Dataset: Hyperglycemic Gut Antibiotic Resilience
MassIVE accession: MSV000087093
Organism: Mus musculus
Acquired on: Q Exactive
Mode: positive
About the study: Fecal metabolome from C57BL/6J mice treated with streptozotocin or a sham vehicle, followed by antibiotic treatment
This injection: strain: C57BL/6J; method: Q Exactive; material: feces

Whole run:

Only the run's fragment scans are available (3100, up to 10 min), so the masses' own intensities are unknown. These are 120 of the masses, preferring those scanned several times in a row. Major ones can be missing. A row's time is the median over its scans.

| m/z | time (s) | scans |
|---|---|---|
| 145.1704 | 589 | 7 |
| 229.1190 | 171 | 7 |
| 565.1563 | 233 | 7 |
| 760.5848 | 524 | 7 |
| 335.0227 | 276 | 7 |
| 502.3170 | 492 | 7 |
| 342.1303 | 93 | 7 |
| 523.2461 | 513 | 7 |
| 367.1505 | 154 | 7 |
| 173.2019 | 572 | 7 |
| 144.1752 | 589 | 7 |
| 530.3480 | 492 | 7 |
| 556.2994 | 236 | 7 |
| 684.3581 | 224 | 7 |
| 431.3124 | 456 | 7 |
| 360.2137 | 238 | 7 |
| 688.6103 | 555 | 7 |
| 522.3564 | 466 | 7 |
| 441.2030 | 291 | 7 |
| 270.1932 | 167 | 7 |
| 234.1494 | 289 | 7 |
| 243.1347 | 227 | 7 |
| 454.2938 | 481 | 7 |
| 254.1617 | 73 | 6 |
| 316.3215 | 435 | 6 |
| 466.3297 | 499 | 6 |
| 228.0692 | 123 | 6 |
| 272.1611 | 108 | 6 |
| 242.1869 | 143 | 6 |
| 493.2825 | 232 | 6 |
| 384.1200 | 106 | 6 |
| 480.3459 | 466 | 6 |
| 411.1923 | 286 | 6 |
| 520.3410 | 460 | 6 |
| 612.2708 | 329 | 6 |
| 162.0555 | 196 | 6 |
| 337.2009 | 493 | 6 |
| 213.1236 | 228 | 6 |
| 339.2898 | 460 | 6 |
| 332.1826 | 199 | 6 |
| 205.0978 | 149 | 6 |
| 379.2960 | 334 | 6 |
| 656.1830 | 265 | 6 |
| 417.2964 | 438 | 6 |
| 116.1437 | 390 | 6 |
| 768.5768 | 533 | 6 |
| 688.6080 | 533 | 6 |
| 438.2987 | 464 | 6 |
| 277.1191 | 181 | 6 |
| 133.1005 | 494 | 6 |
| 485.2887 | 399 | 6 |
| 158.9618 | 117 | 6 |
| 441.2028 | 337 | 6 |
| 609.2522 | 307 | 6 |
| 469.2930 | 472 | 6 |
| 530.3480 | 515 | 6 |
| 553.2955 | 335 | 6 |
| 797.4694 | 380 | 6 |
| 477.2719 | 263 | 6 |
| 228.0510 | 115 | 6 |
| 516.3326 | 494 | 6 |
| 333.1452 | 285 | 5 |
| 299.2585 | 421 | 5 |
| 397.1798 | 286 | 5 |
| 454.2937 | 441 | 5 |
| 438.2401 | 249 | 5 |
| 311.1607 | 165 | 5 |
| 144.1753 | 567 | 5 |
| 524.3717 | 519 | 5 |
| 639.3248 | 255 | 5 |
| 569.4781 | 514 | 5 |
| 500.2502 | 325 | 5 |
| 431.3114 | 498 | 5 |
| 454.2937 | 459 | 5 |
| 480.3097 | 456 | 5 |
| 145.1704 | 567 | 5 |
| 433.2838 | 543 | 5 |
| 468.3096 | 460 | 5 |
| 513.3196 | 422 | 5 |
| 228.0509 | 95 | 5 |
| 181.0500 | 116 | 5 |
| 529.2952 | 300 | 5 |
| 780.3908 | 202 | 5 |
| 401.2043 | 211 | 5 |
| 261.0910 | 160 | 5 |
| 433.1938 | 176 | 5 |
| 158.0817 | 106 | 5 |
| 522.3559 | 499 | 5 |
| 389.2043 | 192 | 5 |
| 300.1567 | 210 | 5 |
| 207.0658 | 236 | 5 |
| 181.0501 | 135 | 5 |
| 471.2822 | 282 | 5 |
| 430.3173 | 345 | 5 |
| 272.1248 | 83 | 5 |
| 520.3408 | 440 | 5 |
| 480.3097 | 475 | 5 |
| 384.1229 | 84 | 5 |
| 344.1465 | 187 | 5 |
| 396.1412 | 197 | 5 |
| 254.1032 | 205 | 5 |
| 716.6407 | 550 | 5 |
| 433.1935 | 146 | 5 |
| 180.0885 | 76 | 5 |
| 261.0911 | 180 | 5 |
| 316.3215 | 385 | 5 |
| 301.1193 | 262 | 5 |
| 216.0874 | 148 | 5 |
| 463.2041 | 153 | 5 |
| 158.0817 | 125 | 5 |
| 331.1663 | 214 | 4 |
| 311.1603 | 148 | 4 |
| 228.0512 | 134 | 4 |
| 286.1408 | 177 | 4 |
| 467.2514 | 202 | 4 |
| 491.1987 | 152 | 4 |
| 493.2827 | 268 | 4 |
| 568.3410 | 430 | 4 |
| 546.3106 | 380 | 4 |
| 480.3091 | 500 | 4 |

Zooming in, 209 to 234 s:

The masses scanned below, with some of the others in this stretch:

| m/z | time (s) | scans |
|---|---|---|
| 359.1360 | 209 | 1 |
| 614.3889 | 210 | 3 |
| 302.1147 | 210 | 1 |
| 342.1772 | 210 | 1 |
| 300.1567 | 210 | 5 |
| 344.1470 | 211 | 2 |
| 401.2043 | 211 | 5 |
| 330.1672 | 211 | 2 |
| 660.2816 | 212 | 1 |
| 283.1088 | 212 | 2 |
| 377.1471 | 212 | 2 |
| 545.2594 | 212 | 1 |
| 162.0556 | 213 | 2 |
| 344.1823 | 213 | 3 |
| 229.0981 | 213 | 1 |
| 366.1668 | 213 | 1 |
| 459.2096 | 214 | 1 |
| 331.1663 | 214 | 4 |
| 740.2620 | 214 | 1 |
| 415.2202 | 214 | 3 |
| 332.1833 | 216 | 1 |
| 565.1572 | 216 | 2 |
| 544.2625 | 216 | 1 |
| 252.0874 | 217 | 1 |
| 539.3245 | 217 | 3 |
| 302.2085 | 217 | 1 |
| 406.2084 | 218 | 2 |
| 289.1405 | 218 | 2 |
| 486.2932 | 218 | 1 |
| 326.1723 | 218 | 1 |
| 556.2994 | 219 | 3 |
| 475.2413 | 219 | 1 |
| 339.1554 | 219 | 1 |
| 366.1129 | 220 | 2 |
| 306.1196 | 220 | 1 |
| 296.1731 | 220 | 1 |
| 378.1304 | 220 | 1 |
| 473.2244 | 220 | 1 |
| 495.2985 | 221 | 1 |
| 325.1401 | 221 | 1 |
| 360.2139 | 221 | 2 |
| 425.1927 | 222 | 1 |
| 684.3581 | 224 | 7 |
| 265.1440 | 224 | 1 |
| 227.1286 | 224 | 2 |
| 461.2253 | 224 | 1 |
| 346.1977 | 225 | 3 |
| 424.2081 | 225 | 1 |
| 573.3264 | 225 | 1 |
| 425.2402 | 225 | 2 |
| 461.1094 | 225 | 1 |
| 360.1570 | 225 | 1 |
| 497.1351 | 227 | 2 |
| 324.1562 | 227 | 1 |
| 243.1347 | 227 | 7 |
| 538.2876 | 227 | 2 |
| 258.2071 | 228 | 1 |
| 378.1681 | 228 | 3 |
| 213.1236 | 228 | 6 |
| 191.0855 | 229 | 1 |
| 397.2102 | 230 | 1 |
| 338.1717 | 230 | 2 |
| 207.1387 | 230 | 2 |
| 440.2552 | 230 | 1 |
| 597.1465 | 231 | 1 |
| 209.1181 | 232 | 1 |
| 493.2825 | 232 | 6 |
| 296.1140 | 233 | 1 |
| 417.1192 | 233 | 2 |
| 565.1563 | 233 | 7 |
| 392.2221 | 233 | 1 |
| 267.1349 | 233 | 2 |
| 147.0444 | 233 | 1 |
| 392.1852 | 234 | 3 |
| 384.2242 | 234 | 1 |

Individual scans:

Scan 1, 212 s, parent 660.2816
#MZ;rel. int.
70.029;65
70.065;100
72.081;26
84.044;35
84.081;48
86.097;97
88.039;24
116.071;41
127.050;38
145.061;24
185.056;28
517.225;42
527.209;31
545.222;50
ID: C26H42N7O13+; most likely C26H41N7O13 as [M+H]+. No structure assigned.
Fragment ions:
70.029 = C3H4NO+
70.065 = C4H8N+
72.081 = C4H10N+
84.044 = C4H6NO+
84.081 = C5H10N+
86.097 = C5H12N+
88.039 = C3H6NO2+
116.071 = C5H10NO2+
127.050 = C5H7N2O2+
145.061 = C5H9N2O3+
185.056 = C7H9N2O4+
517.225 = C20H33N6O10+ (C6H9NO3 lost)
527.209 = C21H31N6O10+ (C5H11NO3 lost)

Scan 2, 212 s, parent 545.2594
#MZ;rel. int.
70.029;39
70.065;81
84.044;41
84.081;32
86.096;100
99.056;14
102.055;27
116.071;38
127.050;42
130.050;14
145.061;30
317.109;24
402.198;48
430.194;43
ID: C22H37N6O10+; most likely C22H36N6O10 as [M+H]+. No structure assigned.
Fragment ions:
70.029 = C3H4NO+
70.065 = C4H8N+
84.044 = C4H6NO+
84.081 = C5H10N+
86.096 = C5H12N+
99.056 = C4H7N2O+
102.055 = C4H8NO2+
116.071 = C5H10NO2+
127.050 = C5H7N2O2+
130.050 = C5H8NO3+
145.061 = C5H9N2O3+
317.109 = C11H17N4O7+
402.198 = C16H28N5O7+ (C6H9NO3 lost)
430.194 = C17H28N5O8+ (C5H9NO2 lost)

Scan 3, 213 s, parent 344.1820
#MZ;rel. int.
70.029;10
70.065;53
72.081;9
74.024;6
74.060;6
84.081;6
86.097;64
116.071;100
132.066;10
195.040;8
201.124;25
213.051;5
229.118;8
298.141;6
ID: C15H26N3O6+; most likely C15H25N3O6 as [M+H]+. No structure assigned.
Structure candidates for C15H25N3O6 [M+H]+, most likely first:
Asp-Ile-Pro, CCC(C)C(NC(=O)C(N)CC(=O)O)C(=O)N1CCCC1C(=O)O (0.09)
Ile-Asp-Pro, CCC(C)C(N)C(=O)NC(CC(=O)O)C(=O)N1CCCC1C(=O)O (0.05)
Leu-Asp-Pro, CC(C)CC(N)C(=O)NC(CC(=O)O)C(=O)N1CCCC1C(=O)O (0.04)
not listed (0.82)
Fragment ions:
70.029 = C3H4NO+
70.065 = C4H8N+
72.081 = C4H10N+
74.024 = C2H4NO2+
74.060 = C3H8NO+
84.081 = C5H10N+
86.097 = C5H12N+
116.071 = C5H10NO2+
132.066 = C5H10NO3+
201.124 = C9H17N2O3+ (C6H9NO3 lost)
213.051 = C8H9N2O5+ (C7H17NO lost)
229.118 = C10H17N2O4+ (C5H9NO2 lost)
298.141 = C13H20N3O5+ (C2H6O lost)

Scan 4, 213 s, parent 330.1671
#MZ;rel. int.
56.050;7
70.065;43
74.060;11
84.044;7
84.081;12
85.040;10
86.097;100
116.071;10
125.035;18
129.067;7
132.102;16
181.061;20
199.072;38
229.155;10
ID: Ion formula probably C14H24N3O6+.
Fragment ions:
56.050 = C3H6N+
70.065 = C4H8N+
74.060 = C3H8NO+
84.044 = C4H6NO+
84.081 = C5H10N+
85.040 = C3H5N2O+
86.097 = C5H12N+
116.071 = C5H10NO2+
125.035 = C5H5N2O2+
129.067 = C5H9N2O2+
132.102 = C6H14NO2+ (C8H10N2O4 lost)
181.061 = C8H9N2O3+ (C6H15NO3 lost)
199.072 = C8H11N2O4+ (C6H13NO2 lost)
229.155 = C11H21N2O3+ (C3H3NO3 lost)

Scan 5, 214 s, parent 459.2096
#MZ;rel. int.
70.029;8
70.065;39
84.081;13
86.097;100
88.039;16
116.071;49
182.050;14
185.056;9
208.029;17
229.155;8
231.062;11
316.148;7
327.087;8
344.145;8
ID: C19H31N4O9+; most likely C19H30N4O9 as [M+H]+. No structure assigned.
Structure candidates for C19H30N4O9 [M+H]+, most likely first:
CC(C)CC(NC(=O)C(CC(=O)O)NC(=O)C(N)CC(=O)O)C(=O)N1CCCC1C(=O)O (in silico) (0.05)
CCC(C)C(NC(=O)C(CC(=O)O)NC(=O)C(N)CC(=O)O)C(=O)N1CCCC1C(=O)O (in silico) (0.05)
not listed (0.90)
Fragment ions:
70.029 = C3H4NO+
70.065 = C4H8N+
84.081 = C5H10N+
86.097 = C5H12N+
88.039 = C3H6NO2+
116.071 = C5H10NO2+
185.056 = C7H9N2O4+
229.155 = C11H21N2O3+
231.062 = C8H11N2O6+
344.145 = C14H22N3O7+ (C5H9NO2 lost)

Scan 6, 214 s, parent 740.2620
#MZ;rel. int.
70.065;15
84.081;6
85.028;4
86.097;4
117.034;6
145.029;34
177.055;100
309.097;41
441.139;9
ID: C30H46NO20+; most likely C30H42O20 as [M+NH4]+. No structure assigned.
Structure candidates for C30H42O20 [M+NH4]+, most likely first:
COc1cc(C=CC(=O)OCC2OC(OC3C(O)COC(OC4COC(OC5COC(O)C(O)C5O)C(O)C4O)C3O)C(O)C2O)ccc1O (0.09)
COc1cc(C=CC(=O)OCC2OC(OC3C(O)COC(OC4COC(O)C(O)C4O)C3O)C(OC3OCC(O)C(O)C3O)C2O)ccc1O (0.07)
COc1cc(C=CC(=O)OCC2OC(OC3C(OC4OCC(O)C(O)C4O)COC(OC(CO)C(O)C(O)C=O)C3O)C(O)C2O)ccc1O (0.04)
not listed (0.80)
Fragment ions:
85.028 = C4H5O2+
117.034 = C8H5O+
145.029 = C9H5O2+
177.055 = C10H9O3+
309.097 = C15H17O7+
441.139 = C20H25O11+

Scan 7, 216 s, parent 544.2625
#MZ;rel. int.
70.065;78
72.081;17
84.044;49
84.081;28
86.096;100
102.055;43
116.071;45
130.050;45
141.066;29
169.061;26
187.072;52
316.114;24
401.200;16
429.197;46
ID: C23H38N5O10+; most likely C23H37N5O10 as [M+H]+. No structure assigned.
Fragment ions:
70.065 = C4H8N+
72.081 = C4H10N+
84.044 = C4H6NO+
84.081 = C5H10N+
86.096 = C5H12N+
102.055 = C4H8NO2+
116.071 = C5H10NO2+
130.050 = C5H8NO3+
141.066 = C6H9N2O2+
169.061 = C7H9N2O3+
187.072 = C7H11N2O4+
316.114 = C12H18N3O7+
429.197 = C18H29N4O8+ (C5H9NO2 lost)

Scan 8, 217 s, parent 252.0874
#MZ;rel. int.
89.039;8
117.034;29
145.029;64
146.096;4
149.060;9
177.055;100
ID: Composition C12H14NO5+; not identified further.
Fragment ions:
89.039 = C7H5+ (C5H9NO5 lost)
117.034 = C8H5O+ (C4H9NO4 lost)
145.029 = C9H5O2+ (C3H9NO3 lost)
146.096 = C10H12N+ (C2H2O5 lost)
149.060 = C9H9O2+ (C3H5NO3 lost)
177.055 = C10H9O3+ (C2H5NO2 lost)

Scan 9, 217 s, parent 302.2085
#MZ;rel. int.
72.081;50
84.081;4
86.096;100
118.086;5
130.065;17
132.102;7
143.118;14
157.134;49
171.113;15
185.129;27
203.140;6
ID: C14H28N3O4+; most likely C14H27N3O4 as [M+H]+. No structure assigned.
Fragment ions:
72.081 = C4H10N+
84.081 = C5H10N+
86.096 = C5H12N+
118.086 = C5H12NO2+ (C9H16N2O2 lost)
130.065 = C9H8N+
132.102 = C6H14NO2+ (C8H14N2O2 lost)
143.118 = C7H15N2O+ (C7H13NO3 lost)
157.134 = C8H17N2O+ (C6H11NO3 lost)
171.113 = C8H15N2O2+ (C6H13NO2 lost)
185.129 = C9H17N2O2+ (C5H11NO2 lost)
203.140 = C9H19N2O3+ (C5H9NO lost)

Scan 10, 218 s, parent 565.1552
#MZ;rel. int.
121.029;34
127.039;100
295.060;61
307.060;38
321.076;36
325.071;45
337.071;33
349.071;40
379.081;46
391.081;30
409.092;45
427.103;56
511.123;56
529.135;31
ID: Level 4: C26H28O14 | [M+H]+.
Fragment ions:
121.029 = C7H5O2+
127.039 = C6H7O3+
295.060 = C17H11O5+
307.060 = C18H11O5+
321.076 = C19H13O5+
325.071 = C18H13O6+
337.071 = C19H13O6+
427.103 = C22H19O9+ (C4H10O5 lost)
511.123 = C26H23O11+ (3 H2O lost)
529.135 = C26H25O12+ (2 H2O lost)

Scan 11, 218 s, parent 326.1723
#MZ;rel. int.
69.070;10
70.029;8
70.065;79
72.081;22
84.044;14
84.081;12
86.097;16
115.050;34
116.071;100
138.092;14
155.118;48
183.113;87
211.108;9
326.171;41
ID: Ion formula probably C15H24N3O5+. This scan alone may not settle the call.
Fragment ions:
69.070 = C5H9+
70.029 = C3H4NO+
70.065 = C4H8N+
72.081 = C4H10N+
84.044 = C4H6NO+
84.081 = C5H10N+
86.097 = C5H12N+
115.050 = C4H7N2O2+
116.071 = C5H10NO2+
138.092 = C8H12NO+ (C7H12N2O4 lost)
155.118 = C8H15N2O+ (C7H9NO4 lost)
183.113 = C9H15N2O2+ (C6H9NO3 lost)
211.108 = C10H15N2O3+ (C5H9NO2 lost)
326.171 = C15H24N3O5+ (precursor)

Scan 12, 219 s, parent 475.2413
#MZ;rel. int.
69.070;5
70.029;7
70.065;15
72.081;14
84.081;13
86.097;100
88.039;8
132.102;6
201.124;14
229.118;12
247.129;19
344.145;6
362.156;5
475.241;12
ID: C20H35N4O9+; most likely C20H34N4O9 as [M+H]+. No structure assigned. Class: Polypeptides.
Fragment ions:
69.070 = C5H9+
70.029 = C3H4NO+
70.065 = C4H8N+
72.081 = C4H10N+
84.081 = C5H10N+
86.097 = C5H12N+
88.039 = C3H6NO2+
132.102 = C6H14NO2+
201.124 = C9H17N2O3+
229.118 = C10H17N2O4+
247.129 = C10H19N2O5+
344.145 = C14H22N3O7+ (C6H13NO2 lost)
362.156 = C14H24N3O8+ (C6H11NO lost)
475.241 = C20H35N4O9+ (precursor)

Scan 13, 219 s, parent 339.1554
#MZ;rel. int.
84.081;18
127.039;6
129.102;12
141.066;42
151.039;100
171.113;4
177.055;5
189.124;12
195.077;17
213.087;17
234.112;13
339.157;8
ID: C16H23N2O6+; most likely C16H22N2O6 as [M+H]+. No structure assigned. Class: Carboxylic acids and derivatives.
Structure candidates for C16H22N2O6 [M+H]+, most likely first:
COc1cccc(C(=O)NCCCCC(NC(C)=O)C(=O)O)c1O (in silico) (0.06)
COc1cc(C(=O)NCCCCC(NC(C)=O)C(=O)O)ccc1O (in silico) (0.05)
COc1ccc(O)c(C(=O)NCCCCC(NC(C)=O)C(=O)O)c1 (in silico) (0.05)
not listed (0.84)
Fragment ions:
84.081 = C5H10N+
127.039 = C6H7O3+
129.102 = C6H13N2O+
141.066 = C6H9N2O2+ (C10H14O4 lost)
151.039 = C8H7O3+ (C8H16N2O3 lost)
171.113 = C8H15N2O2+ (C8H8O4 lost)
177.055 = C10H9O3+ (C6H14N2O3 lost)
189.124 = C8H17N2O3+ (C8H6O3 lost)
195.077 = C9H11N2O3+ (C7H12O3 lost)
213.087 = C9H13N2O4+ (C7H10O2 lost)
234.112 = C13H16NO3+ (C3H7NO3 lost)
339.157 = C16H23N2O6+ (precursor)

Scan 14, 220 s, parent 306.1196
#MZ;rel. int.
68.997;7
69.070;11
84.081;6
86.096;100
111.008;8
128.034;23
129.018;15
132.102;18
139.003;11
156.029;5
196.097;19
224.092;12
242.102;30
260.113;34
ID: Composition C12H20NO8+; not identified further.
Fragment ions:
68.997 = C3HO2+
69.070 = C5H9+
84.081 = C5H10N+
86.096 = C5H12N+
111.008 = C5H3O3+ (C7H17NO5 lost)
128.034 = C5H6NO3+ (C7H14O5 lost)
129.018 = C5H5O4+ (C7H15NO4 lost)
132.102 = C6H14NO2+ (C6H6O6 lost)
156.029 = C6H6NO4+ (C6H14O4 lost)
196.097 = C10H14NO3+ (C2H6O5 lost)
224.092 = C11H14NO4+
242.102 = C11H16NO5+ (CH2O2 + H2O lost)
260.113 = C11H18NO6+ (CH2O2 lost)

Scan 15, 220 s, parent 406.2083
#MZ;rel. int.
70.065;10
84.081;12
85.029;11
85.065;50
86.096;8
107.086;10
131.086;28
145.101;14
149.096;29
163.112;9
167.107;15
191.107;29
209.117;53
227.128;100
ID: Composition C18H32NO9+; not identified further.
Fragment ions:
85.029 = C4H5O2+
85.065 = C5H9O+
107.086 = C8H11+
131.086 = C10H11+
145.101 = C11H13+
149.096 = C10H13O+
163.112 = C11H15O+
167.107 = C10H15O2+
191.107 = C12H15O2+
209.117 = C12H17O3+ (C6H15NO6 lost)
227.128 = C12H19O4+ (C6H13NO5 lost)

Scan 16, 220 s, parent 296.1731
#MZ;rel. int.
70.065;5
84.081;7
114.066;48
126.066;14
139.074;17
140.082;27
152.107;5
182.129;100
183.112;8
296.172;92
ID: Formula candidates: C13H22N5O3+ 0.09. Low-mass fragments fit 152.107 C9H14NO+, 140.082 C6H10N3O+, 126.066 C5H8N3O+, 114.066 C4H8N3O+, 84.081 C5H10N+, 70.065 C4H8N+.

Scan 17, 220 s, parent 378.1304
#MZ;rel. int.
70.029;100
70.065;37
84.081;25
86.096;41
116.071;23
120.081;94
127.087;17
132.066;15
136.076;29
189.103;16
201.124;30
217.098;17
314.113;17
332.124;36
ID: C17H20N3O7+; most likely C17H19N3O7 as [M+H]+. No structure assigned.
Structure candidates for C17H19N3O7 [M+H]+, most likely first:
O=C(O)CC(NC(=O)CC1NC(=O)C(Cc2ccccc2)NC1=O)C(=O)O (0.15)
O=C(O)CC1NC(=O)C(CC(=O)O)NC(=O)C(Cc2ccccc2)NC1=O (in silico) (0.04)
not listed (0.81)
Fragment ions:
70.029 = C3H4NO+
70.065 = C4H8N+
84.081 = C5H10N+
86.096 = C5H12N+
116.071 = C5H10NO2+
120.081 = C8H10N+
127.087 = C6H11N2O+
132.066 = C5H10NO3+
136.076 = C8H10NO+
189.103 = C11H13N2O+ (C6H7NO6 lost)
217.098 = C12H13N2O2+ (C5H7NO5 lost)
314.113 = C16H16N3O4+ (CH2O2 + H2O lost)
332.124 = C16H18N3O5+ (CH2O2 lost)

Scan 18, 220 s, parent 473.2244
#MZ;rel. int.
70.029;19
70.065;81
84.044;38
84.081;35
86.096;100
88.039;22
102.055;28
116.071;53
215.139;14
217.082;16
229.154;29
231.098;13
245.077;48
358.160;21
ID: C20H33N4O9+; most likely C20H32N4O9 as [M+H]+. No structure assigned.
Fragment ions:
70.029 = C3H4NO+
70.065 = C4H8N+
84.044 = C4H6NO+
84.081 = C5H10N+
86.096 = C5H12N+
88.039 = C3H6NO2+
102.055 = C4H8NO2+
116.071 = C5H10NO2+
215.139 = C10H19N2O3+
217.082 = C8H13N2O5+
229.154 = C11H21N2O3+
231.098 = C9H15N2O5+
245.077 = C9H13N2O6+
358.160 = C15H24N3O7+ (C5H9NO2 lost)

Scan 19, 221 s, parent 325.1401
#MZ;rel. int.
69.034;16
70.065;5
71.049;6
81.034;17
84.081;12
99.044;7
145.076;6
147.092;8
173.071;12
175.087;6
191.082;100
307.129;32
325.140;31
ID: [M+H]+ of C15H20N2O6, probably Quinoxalinedione + 2Methyl +, Cc1cc2[nH]c(=O)c(=O)n(CC(O)C(O)C(O)CO)c2cc1C. Class: Diazanaphthalenes.
Structure candidates for C15H20N2O6 [M+H]+, most likely first:
Quinoxalinedione + 2Methyl +, Cc1cc2[nH]c(=O)c(=O)n(CC(O)C(O)C(O)CO)c2cc1C (0.81)
not listed (0.19)
Fragment ions:
69.034 = C4H5O+
70.065 = C4H8N+
71.049 = C4H7O+
81.034 = C5H5O+
84.081 = C5H10N+
99.044 = C5H7O2+
145.076 = C9H9N2+ (C6H12O6 lost)
147.092 = C9H11N2+ (C6H10O6 lost)
173.071 = C10H9N2O+ (C5H12O5 lost)
175.087 = C10H11N2O+ (C5H10O5 lost)
191.082 = C10H11N2O2+ (piece *n1c(=O)c(=O)[nH]c2cc(C)c(C)cc21)
307.129 = C15H19N2O5+ (H2O lost)
325.140 = C15H21N2O6+ (precursor)

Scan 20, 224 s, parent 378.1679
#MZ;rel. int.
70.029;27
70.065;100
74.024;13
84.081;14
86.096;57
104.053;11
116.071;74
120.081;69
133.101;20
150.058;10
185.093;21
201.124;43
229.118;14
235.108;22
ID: Tentatively Asp-Phe-Pro, NC(CC(=O)O)C(=O)NC(Cc1ccccc1)C(=O)N1CCCC1C(=O)O or a related isomer (C18H23N3O6, [M+H]+).
Fragment ions:
70.029 = C3H4NO+
70.065 = C4H8N+
74.024 = C2H4NO2+
84.081 = C5H10N+
86.096 = C5H12N+
116.071 = C5H10NO2+
120.081 = C8H10N+
133.101 = C10H13+
185.093 = C8H13N2O3+ (C10H11NO3 lost)
201.124 = C9H17N2O3+ (C9H7NO3 lost)
229.118 = C10H17N2O4+ (C8H7NO2 lost)
235.108 = C12H15N2O3+ (C6H9NO3 lost)

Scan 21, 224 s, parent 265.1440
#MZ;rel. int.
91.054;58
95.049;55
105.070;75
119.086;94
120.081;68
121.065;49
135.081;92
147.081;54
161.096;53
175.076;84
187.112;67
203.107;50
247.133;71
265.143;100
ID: Neutral losses: H2O to 247.133, C6H10O4 to 119.086. Low-mass fragments fit 135.081 C9H11O+, 121.065 C8H9O+, 120.081 C8H10N+, 119.086 C9H11+, 105.070 C8H9+, 95.049 C6H7O+, 91.054 C7H7+. Commonly read as 120.081 (phenylalanine immonium), 91.054 (benzyl or tropylium), though other structures fit.

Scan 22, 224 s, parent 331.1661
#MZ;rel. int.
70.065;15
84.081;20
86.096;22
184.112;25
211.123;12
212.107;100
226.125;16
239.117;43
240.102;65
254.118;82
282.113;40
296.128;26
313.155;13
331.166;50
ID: Composition C18H23N2O4+; not identified further.
Fragment ions:
70.065 = C4H8N+
84.081 = C5H10N+
86.096 = C5H12N+
184.112 = C13H14N+ (C5H9NO4 lost)
211.123 = C14H15N2+ (C4H8O4 lost)
212.107 = C14H14NO+ (C4H9NO3 lost)
239.117 = C15H15N2O+ (C3H8O3 lost)
240.102 = C15H14NO2+ (C3H9NO2 lost)
254.118 = C16H16NO2+ (C2H7NO2 lost)
282.113 = C17H16NO3+
296.128 = C18H18NO3+ (H2O + NH3 lost)
313.155 = C18H21N2O3+ (H2O lost)
331.166 = C18H23N2O4+ (precursor)

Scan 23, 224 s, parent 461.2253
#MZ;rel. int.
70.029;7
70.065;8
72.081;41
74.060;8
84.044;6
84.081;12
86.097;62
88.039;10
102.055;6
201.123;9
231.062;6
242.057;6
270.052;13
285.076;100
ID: C19H33N4O9+; most likely C19H32N4O9 as [M+H]+. No structure assigned.
Fragment ions:
70.029 = C3H4NO+
70.065 = C4H8N+
72.081 = C4H10N+
74.060 = C3H8NO+
84.044 = C4H6NO+
84.081 = C5H10N+
86.097 = C5H12N+
88.039 = C3H6NO2+
102.055 = C4H8NO2+
201.123 = C9H17N2O3+
231.062 = C8H11N2O6+
285.076 = C16H13O5+

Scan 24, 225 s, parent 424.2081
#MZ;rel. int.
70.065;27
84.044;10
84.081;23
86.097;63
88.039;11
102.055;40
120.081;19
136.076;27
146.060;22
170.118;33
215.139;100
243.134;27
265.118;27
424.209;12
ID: C20H30N3O7+; most likely C20H29N3O7 as [M+H]+. No structure assigned. Class: Polypeptides.
Fragment ions:
70.065 = C4H8N+
84.044 = C4H6NO+
84.081 = C5H10N+
86.097 = C5H12N+
88.039 = C3H6NO2+
102.055 = C4H8NO2+
120.081 = C8H10N+
136.076 = C8H10NO+
146.060 = C9H8NO+
170.118 = C9H16NO2+
215.139 = C10H19N2O3+
243.134 = C11H19N2O4+ (C9H11NO3 lost)
265.118 = C13H17N2O4+ (C7H13NO3 lost)
424.209 = C20H30N3O7+ (precursor)

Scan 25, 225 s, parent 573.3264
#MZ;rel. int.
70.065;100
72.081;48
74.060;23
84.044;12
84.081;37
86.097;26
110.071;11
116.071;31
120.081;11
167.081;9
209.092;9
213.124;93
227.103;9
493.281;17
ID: C25H45N6O9+; most likely C25H41N5O9 as [M+NH4]+. No structure assigned.
Fragment ions:
70.065 = C4H8N+
72.081 = C4H10N+
74.060 = C3H8NO+
84.044 = C4H6NO+
84.081 = C5H10N+
86.097 = C5H12N+
110.071 = C5H8N3+
116.071 = C5H10NO2+
120.081 = C8H10N+
167.081 = C8H11N2O2+
209.092 = C10H13N2O3+
213.124 = C10H17N2O3+
227.103 = C10H15N2O4+

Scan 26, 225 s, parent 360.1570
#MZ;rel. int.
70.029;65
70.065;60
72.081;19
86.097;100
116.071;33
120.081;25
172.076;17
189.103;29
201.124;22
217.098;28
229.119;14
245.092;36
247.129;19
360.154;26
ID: Formula candidates: C18H22N3O5+ 0.14. Low-mass fragments fit 120.081 C8H10N+, 116.071 C5H10NO2+, 86.097 C5H12N+, 72.081 C4H10N+, 70.065 C4H8N+, 70.029 C3H4NO+. Commonly read as 120.081 (phenylalanine immonium), 86.097 (leucine or isoleucine immonium), 70.065 (proline immonium), though other structures fit.

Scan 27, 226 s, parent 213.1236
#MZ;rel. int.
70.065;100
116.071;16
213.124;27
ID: Composition C10H17N2O3+; not identified further.
Fragment ions:
70.065 = C4H8N+ (C6H9NO3 lost)
116.071 = C5H10NO2+ (C5H7NO lost)
213.124 = C10H17N2O3+ (precursor)

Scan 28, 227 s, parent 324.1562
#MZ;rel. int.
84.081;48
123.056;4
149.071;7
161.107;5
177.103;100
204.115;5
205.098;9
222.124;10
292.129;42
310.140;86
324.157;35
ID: Ion formula probably C15H22N3O5+.
Fragment ions:
84.081 = C5H10N+
123.056 = C6H7N2O+
149.071 = C8H9N2O+ (C7H13NO4 lost)
161.107 = C10H13N2+ (C5H9NO5 lost)
177.103 = C10H13N2O+ (C5H9NO4 lost)
205.098 = C11H13N2O2+ (C4H9NO3 lost)
222.124 = C11H16N3O2+ (C4H6O3 lost)
292.129 = C14H18N3O4+ (CH4O lost)
310.140 = C14H20N3O5+ (CH2 lost)
324.157 = C15H22N3O5+ (precursor)

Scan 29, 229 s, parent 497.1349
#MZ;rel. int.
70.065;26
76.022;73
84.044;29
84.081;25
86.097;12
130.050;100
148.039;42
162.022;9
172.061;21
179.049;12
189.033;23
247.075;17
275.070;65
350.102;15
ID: C20H25N4O9S+; most likely C20H24N4O9S as [M+H]+. No structure assigned.
Structure candidates for C20H24N4O9S [M+H]+, most likely first:
CC(=O)NC(CCC(=O)NC(CSC(=O)c1ccccc1NC=O)C(=O)NCC(=O)O)C(=O)O (in silico) (0.17)
not listed (0.83)
Fragment ions:
70.065 = C4H8N+
76.022 = C2H6NS+
84.044 = C4H6NO+
84.081 = C5H10N+
86.097 = C5H12N+
130.050 = C5H8NO3+
148.039 = C8H6NO2+
162.022 = C5H8NO3S+
172.061 = C7H10NO4+
350.102 = C12H20N3O7S+ (C8H5NO2 lost)

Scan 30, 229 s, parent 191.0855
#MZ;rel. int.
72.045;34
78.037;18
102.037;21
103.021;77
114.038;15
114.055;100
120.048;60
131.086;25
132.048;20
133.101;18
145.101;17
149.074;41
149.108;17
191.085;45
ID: C7H15N2O2S+; most likely C7H14N2O2S as [M+H]+. No structure assigned.
Structure candidates for C7H14N2O2S [M+H]+, most likely first:
S-[2-(3-aminopropanoylamino)ethyl] ethanethioate, CC(=O)SCCNC(=O)CCN (0.38)
CC(=O)NCCC(=O)SCCN (in silico) (0.04)
not listed (0.58)
Fragment ions:
72.045 = C3H6NO+ (C4H9NOS lost)
78.037 = C2H8NS+ (C5H7NO2 lost)
102.037 = C4H8NS+ (C3H7NO2 lost)
103.021 = C4H7OS+ (C3H8N2O lost)
114.038 = C5H8NS+ (C2H7NO2 lost)
114.055 = C5H8NO2+ (C2H7NS lost)
120.048 = C4H10NOS+ (C3H5NO lost)
132.048 = C5H10NOS+ (C2H5NO lost)
149.074 = C5H13N2OS+ (C2H2O lost)
191.085 = C7H15N2O2S+ (precursor)

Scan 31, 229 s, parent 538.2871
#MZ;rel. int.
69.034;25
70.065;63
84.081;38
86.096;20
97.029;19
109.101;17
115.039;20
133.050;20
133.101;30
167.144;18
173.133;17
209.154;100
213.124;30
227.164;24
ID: Composition C24H44NO12+; not identified further.
Fragment ions:
69.034 = C4H5O+
97.029 = C5H5O2+
109.101 = C8H13+
115.039 = C5H7O3+
133.050 = C5H9O4+
133.101 = C10H13+
167.144 = C11H19O+
173.133 = C13H17+
209.154 = C13H21O2+
227.164 = C13H23O3+

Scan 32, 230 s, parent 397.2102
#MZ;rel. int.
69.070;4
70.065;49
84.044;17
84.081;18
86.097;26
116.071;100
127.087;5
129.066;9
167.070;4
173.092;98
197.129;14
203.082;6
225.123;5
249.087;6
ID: C18H29N4O6+; most likely C18H28N4O6 as [M+H]+. No structure assigned. Class: Polypeptides.
Structure candidates for C18H28N4O6 [M+H]+, most likely first:
CCC(C)C(NC(=O)C1CCC(=O)N1)C(=O)NCC(=O)N1CCCC1C(=O)O (in silico) (0.19)
CC(C)CC(NC(=O)C1CCC(=O)N1)C(=O)NCC(=O)N1CCCC1C(=O)O (0.05)
not listed (0.76)
Fragment ions:
69.070 = C5H9+
70.065 = C4H8N+
84.044 = C4H6NO+
84.081 = C5H10N+
86.097 = C5H12N+
116.071 = C5H10NO2+
127.087 = C6H11N2O+
129.066 = C5H9N2O2+
167.070 = C9H11O3+
173.092 = C7H13N2O3+
197.129 = C10H17N2O2+
203.082 = C11H11N2O2+ (C7H18N2O4 lost)
225.123 = C11H17N2O3+ (C7H12N2O3 lost)
249.087 = C12H13N2O4+ (C6H16N2O2 lost)

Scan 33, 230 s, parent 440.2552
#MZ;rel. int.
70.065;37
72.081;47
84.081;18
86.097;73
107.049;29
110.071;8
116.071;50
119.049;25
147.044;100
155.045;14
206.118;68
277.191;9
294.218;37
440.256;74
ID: C25H34N3O4+; most likely C25H33N3O4 as [M+H]+. No structure assigned.
Structure candidates for C25H33N3O4 [M+H]+, most likely first:
O=C(C=Cc1ccc(O)cc1)NCCCCNCCCNC(=O)CCc1ccc(O)cc1 (in silico) (0.06)
NCCCCN(CCCNC(=O)CCc1ccc(O)cc1)C(=O)C=Cc1ccc(O)cc1 (in silico) (0.04)
not listed (0.90)
Fragment ions:
70.065 = C4H8N+
72.081 = C4H10N+
84.081 = C5H10N+
86.097 = C5H12N+
107.049 = C7H7O+
110.071 = C5H8N3+
116.071 = C5H10NO2+
119.049 = C8H7O+
147.044 = C9H7O2+
155.045 = C6H7N2O3+
206.118 = C12H16NO2+
277.191 = C16H25N2O2+ (C9H9NO2 lost)
294.218 = C16H28N3O2+ (C9H6O2 lost)
440.256 = C25H34N3O4+ (precursor)

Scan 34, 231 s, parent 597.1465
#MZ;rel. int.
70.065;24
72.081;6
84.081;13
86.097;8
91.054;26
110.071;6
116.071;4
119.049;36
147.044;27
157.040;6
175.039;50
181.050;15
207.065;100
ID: Low-mass fragments fit 110.071 C5H8N3+, 91.054 C7H7+, 86.097 C5H12N+, 84.081 C5H10N+, 72.081 C4H10N+, 70.065 C4H8N+. Commonly read as 91.054 (benzyl or tropylium), 70.065 (proline immonium), though other structures fit.

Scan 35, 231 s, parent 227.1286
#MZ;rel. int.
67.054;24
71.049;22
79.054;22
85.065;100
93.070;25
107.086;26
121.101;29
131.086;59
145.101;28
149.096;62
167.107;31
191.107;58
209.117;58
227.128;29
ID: [M+H]+ of C12H18O4, probably 12-hydroxyjasmonic acid, O=C(O)CC1CCC(=O)C1CC=CCCO. Class: Fatty Acyls.
Structure candidates for C12H18O4 [M+H]+, most likely first:
12-hydroxyjasmonic acid, O=C(O)CC1CCC(=O)C1CC=CCCO (0.88)
5-[2-(5-acetyloxolan-2-yl)ethyl]oxolan-2-one, CC(=O)C1CCC(CCC2CCC(=O)O2)O1 (0.03)
not listed (0.09)
Fragment ions:
67.054 = C5H7+ (C7H12O4 lost)
71.049 = C4H7O+ (piece *C=CCCO)
79.054 = C6H7+ (C6H12O4 lost)
85.065 = C5H9O+ (piece *CC=CCCO)
93.070 = C7H9+ (C5H10O4 lost)
107.086 = C8H11+ (C4H8O4 lost)
121.101 = C9H13+ (C3H6O4 lost)
131.086 = C10H11+
145.101 = C11H13+
149.096 = C10H13O+ (C2H6O3 lost)
167.107 = C10H15O2+ (piece *C1CCC(=O)C1CC=CCCO)
191.107 = C12H15O2+ (2 H2O lost)
209.117 = C12H17O3+ (H2O lost)
227.128 = C12H19O4+ (precursor)

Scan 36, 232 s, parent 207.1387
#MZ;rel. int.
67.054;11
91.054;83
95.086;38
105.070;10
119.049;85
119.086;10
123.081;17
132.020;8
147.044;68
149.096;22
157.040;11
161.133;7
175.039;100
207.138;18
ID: Composition C13H19O2+; not identified further.
Fragment ions:
67.054 = C5H7+ (C8H12O2 lost)
91.054 = C7H7+ (C6H12O2 lost)
95.086 = C7H11+ (C6H8O2 lost)
105.070 = C8H9+ (C5H10O2 lost)
119.049 = C8H7O+ (C5H12O lost)
119.086 = C9H11+ (C4H8O2 lost)
123.081 = C8H11O+ (C5H8O lost)
149.096 = C10H13O+ (C3H6O lost)
161.133 = C12H17+ (CH2O2 lost)
207.138 = C13H19O2+ (precursor)

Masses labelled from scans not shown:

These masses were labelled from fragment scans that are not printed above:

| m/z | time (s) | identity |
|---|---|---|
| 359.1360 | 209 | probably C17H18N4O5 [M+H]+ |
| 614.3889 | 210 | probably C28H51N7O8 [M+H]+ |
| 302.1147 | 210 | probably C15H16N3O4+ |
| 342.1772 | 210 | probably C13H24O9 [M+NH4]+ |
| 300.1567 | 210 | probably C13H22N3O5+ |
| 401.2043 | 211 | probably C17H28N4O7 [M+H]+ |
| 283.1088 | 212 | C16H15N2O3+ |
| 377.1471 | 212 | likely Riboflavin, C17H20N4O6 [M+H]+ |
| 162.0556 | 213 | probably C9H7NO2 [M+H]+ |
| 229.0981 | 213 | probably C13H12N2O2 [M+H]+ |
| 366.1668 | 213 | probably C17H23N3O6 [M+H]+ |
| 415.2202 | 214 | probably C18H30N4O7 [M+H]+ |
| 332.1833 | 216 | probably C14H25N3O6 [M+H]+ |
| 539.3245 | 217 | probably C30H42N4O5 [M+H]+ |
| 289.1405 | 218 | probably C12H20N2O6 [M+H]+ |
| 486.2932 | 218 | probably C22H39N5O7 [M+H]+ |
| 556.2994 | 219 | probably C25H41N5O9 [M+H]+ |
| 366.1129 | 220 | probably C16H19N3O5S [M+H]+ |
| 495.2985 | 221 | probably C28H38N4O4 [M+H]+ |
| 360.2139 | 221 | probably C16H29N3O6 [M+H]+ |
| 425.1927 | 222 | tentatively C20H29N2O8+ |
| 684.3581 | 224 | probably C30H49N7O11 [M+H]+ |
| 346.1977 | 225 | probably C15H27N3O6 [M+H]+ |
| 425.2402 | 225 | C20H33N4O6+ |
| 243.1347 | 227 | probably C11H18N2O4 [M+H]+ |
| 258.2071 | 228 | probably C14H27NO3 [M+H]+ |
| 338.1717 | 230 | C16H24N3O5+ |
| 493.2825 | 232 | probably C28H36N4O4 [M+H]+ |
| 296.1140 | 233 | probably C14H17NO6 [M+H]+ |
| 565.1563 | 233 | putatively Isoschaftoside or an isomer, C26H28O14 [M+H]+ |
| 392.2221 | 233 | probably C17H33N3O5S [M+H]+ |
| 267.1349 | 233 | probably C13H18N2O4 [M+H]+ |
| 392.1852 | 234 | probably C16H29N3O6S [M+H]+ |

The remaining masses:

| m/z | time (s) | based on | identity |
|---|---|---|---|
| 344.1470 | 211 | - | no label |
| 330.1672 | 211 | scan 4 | tentatively C14H24N3O6+ |
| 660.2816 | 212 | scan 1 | probably C26H41N7O13 [M+H]+ |
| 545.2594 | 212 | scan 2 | probably C22H36N6O10 [M+H]+ |
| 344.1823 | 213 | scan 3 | probably C15H25N3O6 [M+H]+ |
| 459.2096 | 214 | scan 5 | probably C19H30N4O9 [M+H]+ |
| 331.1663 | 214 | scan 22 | C18H23N2O4+ |
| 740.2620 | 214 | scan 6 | probably C30H42O20 [M+NH4]+ |
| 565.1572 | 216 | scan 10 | probably C26H28O14 [M+H]+ |
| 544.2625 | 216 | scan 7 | probably C23H37N5O10 [M+H]+ |
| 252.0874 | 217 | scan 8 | C12H14NO5+ |
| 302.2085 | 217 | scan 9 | probably C14H27N3O4 [M+H]+ |
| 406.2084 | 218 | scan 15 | C18H32NO9+ |
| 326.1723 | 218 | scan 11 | tentatively C15H24N3O5+ |
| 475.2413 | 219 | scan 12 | probably C20H34N4O9 [M+H]+ |
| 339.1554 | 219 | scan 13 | probably C16H22N2O6 [M+H]+ |
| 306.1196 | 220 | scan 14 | C12H20NO8+ |
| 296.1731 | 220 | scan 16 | no label |
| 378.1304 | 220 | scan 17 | probably C17H19N3O7 [M+H]+ |
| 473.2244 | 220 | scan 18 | probably C20H32N4O9 [M+H]+ |
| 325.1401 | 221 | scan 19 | likely Quinoxalinedione + 2Methyl +, C15H20N2O6 [M+H]+ |
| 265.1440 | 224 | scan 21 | no label |
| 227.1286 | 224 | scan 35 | likely 12-hydroxyjasmonic acid, C12H18O4 [M+H]+ |
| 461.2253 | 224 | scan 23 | probably C19H32N4O9 [M+H]+ |
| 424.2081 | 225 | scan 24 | probably C20H29N3O7 [M+H]+ |
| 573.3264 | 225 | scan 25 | probably C25H41N5O9 [M+NH4]+ |
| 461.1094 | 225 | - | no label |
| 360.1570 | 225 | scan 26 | no label |
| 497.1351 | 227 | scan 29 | probably C20H24N4O9S [M+H]+ |
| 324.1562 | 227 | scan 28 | tentatively C15H22N3O5+ |
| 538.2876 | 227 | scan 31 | C24H44NO12+ |
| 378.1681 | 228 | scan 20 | tentatively Asp-Phe-Pro or an isomer, C18H23N3O6 [M+H]+ |
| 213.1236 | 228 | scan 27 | C10H17N2O3+ |
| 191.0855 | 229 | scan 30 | probably C7H14N2O2S [M+H]+ |
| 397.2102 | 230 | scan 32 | probably C18H28N4O6 [M+H]+ |
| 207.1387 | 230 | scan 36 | C13H19O2+ |
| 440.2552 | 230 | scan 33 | probably C25H33N3O4 [M+H]+ |
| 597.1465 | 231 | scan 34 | no label |
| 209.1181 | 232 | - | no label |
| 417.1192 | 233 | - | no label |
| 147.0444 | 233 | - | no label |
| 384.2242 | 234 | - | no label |